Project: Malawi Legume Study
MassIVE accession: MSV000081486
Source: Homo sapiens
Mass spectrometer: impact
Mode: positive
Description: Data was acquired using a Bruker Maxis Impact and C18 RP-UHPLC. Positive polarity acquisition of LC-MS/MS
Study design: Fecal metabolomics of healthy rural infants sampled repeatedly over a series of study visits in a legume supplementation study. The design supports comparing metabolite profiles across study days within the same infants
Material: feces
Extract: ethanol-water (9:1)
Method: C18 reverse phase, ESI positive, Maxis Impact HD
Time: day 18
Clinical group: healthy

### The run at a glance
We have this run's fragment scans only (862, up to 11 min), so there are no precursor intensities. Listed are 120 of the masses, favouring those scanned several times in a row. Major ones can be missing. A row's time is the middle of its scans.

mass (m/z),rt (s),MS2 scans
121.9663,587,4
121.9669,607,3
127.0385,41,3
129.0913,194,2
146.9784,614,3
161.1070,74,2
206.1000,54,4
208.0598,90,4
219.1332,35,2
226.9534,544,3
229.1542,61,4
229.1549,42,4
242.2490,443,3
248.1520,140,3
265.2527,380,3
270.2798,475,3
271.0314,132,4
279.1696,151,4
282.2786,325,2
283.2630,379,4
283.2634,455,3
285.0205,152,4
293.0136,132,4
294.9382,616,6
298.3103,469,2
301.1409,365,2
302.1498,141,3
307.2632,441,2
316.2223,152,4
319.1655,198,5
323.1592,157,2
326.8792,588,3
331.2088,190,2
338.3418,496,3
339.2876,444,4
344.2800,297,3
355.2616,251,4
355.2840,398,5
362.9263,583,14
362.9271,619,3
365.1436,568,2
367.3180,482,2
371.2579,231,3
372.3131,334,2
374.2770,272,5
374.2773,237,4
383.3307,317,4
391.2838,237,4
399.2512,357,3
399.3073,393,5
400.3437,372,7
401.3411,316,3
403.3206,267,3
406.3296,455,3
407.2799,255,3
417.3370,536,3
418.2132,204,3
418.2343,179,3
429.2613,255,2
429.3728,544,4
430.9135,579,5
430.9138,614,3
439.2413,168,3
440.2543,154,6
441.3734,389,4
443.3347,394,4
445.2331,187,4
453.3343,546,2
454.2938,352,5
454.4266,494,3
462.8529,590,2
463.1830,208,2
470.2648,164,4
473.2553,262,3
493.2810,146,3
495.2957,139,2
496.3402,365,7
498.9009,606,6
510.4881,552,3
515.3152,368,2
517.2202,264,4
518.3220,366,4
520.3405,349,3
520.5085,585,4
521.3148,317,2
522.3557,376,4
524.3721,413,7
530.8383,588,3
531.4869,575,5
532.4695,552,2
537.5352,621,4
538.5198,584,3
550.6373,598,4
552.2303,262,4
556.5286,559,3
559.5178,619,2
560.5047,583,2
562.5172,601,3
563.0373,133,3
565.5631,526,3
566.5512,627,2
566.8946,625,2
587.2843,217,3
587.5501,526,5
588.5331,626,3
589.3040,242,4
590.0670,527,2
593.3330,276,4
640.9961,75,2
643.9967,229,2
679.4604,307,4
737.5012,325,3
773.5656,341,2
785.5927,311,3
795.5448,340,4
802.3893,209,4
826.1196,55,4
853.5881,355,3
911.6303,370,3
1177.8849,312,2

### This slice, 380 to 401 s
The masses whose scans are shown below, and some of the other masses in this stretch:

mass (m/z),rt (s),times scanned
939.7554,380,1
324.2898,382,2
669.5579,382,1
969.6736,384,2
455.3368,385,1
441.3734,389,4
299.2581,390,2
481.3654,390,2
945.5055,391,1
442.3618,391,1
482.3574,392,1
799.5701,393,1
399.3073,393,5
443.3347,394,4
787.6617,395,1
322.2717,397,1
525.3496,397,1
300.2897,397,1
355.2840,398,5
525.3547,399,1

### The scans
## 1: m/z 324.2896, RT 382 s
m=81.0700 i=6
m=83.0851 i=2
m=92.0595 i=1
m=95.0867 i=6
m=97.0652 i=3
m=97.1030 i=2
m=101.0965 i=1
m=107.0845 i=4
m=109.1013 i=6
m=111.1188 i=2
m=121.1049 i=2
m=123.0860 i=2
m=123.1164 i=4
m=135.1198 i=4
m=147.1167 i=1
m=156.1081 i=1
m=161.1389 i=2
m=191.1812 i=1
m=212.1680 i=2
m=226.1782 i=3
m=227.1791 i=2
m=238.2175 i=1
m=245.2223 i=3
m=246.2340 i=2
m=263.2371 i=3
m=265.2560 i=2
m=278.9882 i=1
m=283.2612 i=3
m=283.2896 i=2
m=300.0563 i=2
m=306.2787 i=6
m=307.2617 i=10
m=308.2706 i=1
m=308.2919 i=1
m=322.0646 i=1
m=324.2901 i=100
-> A weak lead: NAE 18:2, C20H37NO2, [M+H]+. Confidence 0.53.
Assigned peaks:
324.2901 = C20H38NO2+ precursor
307.2617 = C20H35O2+
306.2787 = C20H36NO+
283.2612 = C18H35O2+
263.2371 = C18H31O+
238.2175 = C15H28NO+
147.1167 = C11H15+
123.1164 = C9H15+
109.1013 = C8H13+
107.0845 = C8H11+
101.0965 = C6H13O+
97.0652 = C6H9O+
95.0867 = C7H11+
83.0851 = C6H11+
81.0700 = C6H9+

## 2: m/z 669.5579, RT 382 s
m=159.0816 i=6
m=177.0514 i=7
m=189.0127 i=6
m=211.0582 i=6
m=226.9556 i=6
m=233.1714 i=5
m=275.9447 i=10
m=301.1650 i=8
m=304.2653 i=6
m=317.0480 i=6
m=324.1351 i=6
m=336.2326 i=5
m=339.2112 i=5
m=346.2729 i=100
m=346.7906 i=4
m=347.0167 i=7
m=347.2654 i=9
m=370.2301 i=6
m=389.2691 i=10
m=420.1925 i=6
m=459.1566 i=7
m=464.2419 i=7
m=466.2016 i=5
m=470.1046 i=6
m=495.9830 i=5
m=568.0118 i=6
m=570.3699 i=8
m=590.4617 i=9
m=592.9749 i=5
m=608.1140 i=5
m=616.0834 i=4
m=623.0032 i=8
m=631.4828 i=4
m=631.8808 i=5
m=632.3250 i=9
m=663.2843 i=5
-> Appears at about the same time as scan 1, and together they fit one molecule, C20H37NO2, as [M+H]+ there and [2M+Na]+ here. That would make the ion C40H74N2NaO4+.
Assigned peaks:
347.2654 = C19H36N2NaO2+
304.2653 = C20H34NO+
177.0514 = C8H10NaO3+
159.0816 = C11H11O+

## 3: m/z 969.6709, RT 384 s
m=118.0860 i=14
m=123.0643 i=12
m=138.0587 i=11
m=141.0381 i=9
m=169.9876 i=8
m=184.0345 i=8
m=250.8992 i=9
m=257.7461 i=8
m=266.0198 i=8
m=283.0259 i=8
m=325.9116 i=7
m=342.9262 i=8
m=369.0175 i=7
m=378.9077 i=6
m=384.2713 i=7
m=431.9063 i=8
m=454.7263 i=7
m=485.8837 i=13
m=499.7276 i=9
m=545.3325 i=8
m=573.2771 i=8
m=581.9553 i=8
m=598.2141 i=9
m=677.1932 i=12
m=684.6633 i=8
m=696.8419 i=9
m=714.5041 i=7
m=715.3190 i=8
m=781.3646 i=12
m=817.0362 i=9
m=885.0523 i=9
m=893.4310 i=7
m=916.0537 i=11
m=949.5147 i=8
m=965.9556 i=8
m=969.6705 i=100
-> Composition C48H98NaO17+; not identified further. Another ion of the same compound would help confirm this.

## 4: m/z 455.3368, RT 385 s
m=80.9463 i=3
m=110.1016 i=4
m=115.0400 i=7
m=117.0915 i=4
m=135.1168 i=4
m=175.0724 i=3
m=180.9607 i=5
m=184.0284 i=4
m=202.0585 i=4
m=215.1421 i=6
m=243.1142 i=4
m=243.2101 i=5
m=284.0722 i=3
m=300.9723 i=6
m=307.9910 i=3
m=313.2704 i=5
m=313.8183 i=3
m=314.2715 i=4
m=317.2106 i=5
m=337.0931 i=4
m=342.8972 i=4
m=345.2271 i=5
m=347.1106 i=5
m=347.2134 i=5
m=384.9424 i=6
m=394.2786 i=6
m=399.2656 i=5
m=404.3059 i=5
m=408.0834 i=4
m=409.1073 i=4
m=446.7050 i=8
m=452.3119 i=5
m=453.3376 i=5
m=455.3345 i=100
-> Tentative composition C24H48NaO6+. This scan alone may not settle the call.

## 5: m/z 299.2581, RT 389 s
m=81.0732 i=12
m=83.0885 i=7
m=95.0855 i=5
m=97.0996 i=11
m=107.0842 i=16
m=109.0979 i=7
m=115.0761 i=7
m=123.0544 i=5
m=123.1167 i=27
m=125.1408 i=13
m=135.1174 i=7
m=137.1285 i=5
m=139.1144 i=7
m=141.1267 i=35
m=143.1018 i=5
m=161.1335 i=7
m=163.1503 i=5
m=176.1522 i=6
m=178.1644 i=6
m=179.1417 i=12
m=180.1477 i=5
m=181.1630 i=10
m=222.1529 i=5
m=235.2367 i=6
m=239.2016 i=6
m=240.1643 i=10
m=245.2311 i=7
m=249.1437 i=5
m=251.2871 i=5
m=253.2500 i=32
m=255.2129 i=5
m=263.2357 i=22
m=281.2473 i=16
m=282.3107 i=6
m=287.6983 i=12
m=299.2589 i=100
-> Composition C18H35O3+; not identified further.

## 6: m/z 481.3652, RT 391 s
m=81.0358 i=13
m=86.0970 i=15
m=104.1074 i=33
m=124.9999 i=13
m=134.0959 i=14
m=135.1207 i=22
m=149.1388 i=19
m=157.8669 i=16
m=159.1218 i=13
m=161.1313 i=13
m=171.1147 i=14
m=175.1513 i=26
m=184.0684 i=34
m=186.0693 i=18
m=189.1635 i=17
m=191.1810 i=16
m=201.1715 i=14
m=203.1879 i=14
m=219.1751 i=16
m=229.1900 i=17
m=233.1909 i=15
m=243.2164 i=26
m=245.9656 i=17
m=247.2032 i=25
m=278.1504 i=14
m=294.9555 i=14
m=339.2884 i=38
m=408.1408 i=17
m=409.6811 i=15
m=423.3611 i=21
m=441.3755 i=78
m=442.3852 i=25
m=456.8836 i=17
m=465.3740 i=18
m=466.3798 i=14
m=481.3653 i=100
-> Small ions: 149.1388 C5H17N4O+, 104.1074 C5H14NO+, 86.0970 C5H12N+. Often a marker: 104.1074 (choline), 86.0970 (leucine or isoleucine immonium); isomers are possible. No confident formula. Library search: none.

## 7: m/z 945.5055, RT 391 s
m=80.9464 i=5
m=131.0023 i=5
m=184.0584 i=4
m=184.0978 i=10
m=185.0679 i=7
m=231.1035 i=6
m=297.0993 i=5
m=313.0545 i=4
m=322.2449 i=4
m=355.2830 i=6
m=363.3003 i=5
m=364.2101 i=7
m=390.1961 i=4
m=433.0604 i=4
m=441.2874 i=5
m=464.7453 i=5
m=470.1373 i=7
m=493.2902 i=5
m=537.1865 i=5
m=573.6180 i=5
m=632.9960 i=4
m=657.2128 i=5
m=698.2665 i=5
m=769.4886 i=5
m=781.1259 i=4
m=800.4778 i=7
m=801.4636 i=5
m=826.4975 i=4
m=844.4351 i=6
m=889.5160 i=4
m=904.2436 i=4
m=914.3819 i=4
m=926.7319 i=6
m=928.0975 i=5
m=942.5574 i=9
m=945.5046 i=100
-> Tentative composition C45H78NaO19+. Another ion of the same compound would help confirm this.

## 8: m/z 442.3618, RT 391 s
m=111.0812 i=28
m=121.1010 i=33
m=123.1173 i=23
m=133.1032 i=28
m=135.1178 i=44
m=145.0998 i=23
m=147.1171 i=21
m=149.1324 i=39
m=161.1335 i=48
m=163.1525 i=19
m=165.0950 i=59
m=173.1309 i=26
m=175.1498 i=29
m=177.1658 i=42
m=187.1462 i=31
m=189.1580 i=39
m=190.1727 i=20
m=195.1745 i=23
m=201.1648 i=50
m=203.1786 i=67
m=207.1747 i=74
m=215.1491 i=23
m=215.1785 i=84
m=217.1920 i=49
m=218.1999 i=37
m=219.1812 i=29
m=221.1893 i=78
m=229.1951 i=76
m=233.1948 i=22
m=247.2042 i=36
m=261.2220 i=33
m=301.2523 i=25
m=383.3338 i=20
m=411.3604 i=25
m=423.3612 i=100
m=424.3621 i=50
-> Small ions: 161.1335 C12H17+, 149.1324 C11H17+, 147.1171 C11H15+, 135.1178 C10H15+, 123.1173 C9H15+, 121.1010 C9H13+, 111.0812 C7H11O+. No confident formula. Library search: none.

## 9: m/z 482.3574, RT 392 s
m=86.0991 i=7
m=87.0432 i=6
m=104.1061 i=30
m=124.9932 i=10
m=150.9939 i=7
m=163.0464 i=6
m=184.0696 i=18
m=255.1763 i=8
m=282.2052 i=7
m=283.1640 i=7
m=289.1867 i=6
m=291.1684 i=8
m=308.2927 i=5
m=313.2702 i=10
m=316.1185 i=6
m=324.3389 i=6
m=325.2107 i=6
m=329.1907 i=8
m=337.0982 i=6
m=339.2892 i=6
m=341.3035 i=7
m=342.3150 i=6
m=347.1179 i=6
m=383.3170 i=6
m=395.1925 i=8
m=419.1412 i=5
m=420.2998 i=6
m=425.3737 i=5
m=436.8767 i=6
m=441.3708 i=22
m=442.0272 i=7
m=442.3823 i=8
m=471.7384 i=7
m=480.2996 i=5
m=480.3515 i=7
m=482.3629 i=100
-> Tentative composition C24H53NO6P+. This scan alone may not settle the call.

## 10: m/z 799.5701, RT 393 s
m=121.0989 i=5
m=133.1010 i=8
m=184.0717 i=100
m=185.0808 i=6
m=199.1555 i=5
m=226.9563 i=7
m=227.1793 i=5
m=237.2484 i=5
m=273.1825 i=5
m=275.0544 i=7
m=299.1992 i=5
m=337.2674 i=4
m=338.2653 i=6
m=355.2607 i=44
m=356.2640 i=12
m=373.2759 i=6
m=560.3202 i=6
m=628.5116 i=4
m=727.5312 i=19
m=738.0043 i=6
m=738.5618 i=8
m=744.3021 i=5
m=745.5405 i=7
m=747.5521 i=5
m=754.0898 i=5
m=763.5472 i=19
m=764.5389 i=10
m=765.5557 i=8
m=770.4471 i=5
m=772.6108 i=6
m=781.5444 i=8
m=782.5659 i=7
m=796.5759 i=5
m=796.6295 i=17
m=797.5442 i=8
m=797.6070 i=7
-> Losses from the precursor: 2 H2O to 763.5472. Small ions: 133.1010 C10H13+. No confident formula. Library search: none.

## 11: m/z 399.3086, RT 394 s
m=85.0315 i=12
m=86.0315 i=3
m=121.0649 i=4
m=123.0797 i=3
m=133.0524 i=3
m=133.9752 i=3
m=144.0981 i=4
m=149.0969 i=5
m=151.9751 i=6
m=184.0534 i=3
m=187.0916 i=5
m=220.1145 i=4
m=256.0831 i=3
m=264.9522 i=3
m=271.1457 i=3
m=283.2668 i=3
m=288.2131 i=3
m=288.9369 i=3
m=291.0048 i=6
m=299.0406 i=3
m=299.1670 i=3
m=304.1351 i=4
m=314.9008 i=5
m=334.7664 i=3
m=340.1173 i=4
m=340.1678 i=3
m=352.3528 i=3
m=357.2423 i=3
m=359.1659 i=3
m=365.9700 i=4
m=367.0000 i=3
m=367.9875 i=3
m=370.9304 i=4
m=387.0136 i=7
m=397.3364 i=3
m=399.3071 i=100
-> Tentative composition C21H44NaO5+. Another ion of the same compound would help confirm this.

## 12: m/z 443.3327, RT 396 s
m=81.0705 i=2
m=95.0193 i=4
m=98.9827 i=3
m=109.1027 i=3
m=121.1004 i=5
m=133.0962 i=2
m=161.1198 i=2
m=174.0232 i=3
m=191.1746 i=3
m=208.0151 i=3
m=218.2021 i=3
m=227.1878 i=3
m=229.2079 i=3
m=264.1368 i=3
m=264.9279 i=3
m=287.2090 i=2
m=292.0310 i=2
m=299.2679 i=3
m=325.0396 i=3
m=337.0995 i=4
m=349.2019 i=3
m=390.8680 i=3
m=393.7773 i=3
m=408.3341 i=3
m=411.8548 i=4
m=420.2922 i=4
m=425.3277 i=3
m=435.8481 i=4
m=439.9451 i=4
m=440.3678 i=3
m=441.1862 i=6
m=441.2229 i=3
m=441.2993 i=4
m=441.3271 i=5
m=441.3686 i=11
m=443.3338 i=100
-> Tentative composition C23H48NaO6+. Another ion of the same compound would help confirm this.

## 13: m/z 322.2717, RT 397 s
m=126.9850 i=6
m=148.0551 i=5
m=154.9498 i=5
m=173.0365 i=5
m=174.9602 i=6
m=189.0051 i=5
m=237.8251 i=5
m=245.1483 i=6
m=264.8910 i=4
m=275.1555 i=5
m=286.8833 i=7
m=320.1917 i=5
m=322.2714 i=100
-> Tentative composition C20H36NO2+. This scan alone may not settle the call.

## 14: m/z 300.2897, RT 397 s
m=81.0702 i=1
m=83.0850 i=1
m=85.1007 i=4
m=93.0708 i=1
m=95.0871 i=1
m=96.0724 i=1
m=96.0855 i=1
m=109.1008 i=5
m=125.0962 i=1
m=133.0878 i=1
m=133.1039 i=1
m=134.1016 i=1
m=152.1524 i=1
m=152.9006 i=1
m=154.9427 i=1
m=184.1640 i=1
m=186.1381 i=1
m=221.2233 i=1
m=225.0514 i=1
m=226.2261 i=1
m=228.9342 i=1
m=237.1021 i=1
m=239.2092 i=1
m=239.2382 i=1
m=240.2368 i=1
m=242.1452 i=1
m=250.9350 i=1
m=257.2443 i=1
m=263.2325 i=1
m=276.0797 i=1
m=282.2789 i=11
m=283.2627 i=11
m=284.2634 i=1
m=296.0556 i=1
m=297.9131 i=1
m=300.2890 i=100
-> Likely Palmitoylethanolamide, CCCCCCCCCCCCCCCC(=O)NCCO or a close isomer (C18H37NO2, [M+H]+). Confidence 0.70.
Assigned peaks:
300.2890 = C18H38NO2+ precursor
283.2627 = C18H35O2+
282.2789 = C18H36NO+
239.2382 = C16H31O+
125.0962 = C8H13O+
109.1008 = C8H13+
93.0708 = C7H9+
85.1007 = C6H13+
83.0850 = C6H11+
81.0702 = C6H9+
Chance of each structure for C18H37NO2 [M+H]+:
Palmitoylethanolamide, CCCCCCCCCCCCCCCC(=O)NCCO 26%
none of these 74%

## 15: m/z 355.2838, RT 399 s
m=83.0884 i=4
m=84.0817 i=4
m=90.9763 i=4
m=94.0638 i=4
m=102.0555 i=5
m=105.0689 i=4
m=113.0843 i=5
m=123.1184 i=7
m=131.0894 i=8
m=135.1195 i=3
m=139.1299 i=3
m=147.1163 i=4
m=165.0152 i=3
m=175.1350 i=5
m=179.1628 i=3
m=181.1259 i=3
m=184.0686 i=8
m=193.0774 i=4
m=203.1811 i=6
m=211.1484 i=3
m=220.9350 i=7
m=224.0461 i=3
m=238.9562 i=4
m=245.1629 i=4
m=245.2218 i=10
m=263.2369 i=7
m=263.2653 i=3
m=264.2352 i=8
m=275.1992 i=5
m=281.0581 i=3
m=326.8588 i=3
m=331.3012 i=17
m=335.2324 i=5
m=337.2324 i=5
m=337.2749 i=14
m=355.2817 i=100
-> Losses from the precursor: H2O to 337.2749. Small ions: 102.0555 C4H8NO2+, 84.0817 C5H10N+. Often a marker: 84.0817 (lysine or pipecolate immonium); isomers are possible. No confident formula. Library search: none.

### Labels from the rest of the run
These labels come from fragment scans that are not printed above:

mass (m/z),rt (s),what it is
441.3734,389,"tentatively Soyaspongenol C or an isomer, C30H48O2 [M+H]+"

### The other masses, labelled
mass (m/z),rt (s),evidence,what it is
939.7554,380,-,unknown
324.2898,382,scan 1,"tentatively NAE 18:2, C20H37NO2 [M+H]+"
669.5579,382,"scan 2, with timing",probably [2M+Na]+ of the molecule that gives 324.2898 (tentatively NAE 18:2)
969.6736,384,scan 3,probably C48H98NaO17+
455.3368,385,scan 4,tentatively C24H48NaO6+
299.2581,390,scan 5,probably C18H35O3+
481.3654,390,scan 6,unknown
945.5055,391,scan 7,tentatively C45H78NaO19+
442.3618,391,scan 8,unknown
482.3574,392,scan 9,tentatively C24H53NO6P+
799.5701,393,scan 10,unknown
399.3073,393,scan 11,tentatively C21H44NaO5+
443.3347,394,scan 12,tentatively C23H48NaO6+
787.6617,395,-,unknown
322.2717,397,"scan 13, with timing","tentatively C20H36NO2+, though it may just be [M+Na]+ of the molecule that gives 300.2897 (likely Palmitoylethanolamide or an isomer)"
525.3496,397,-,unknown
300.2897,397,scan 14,"likely Palmitoylethanolamide or an isomer, C18H37NO2 [M+H]+"
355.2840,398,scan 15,unknown
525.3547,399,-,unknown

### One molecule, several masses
- At 382 s, 2 masses probably come from one molecule, tentatively NAE 18:2 (C20H37NO2): 324.2898 [M+H]+ and 669.5579 [2M+Na]+.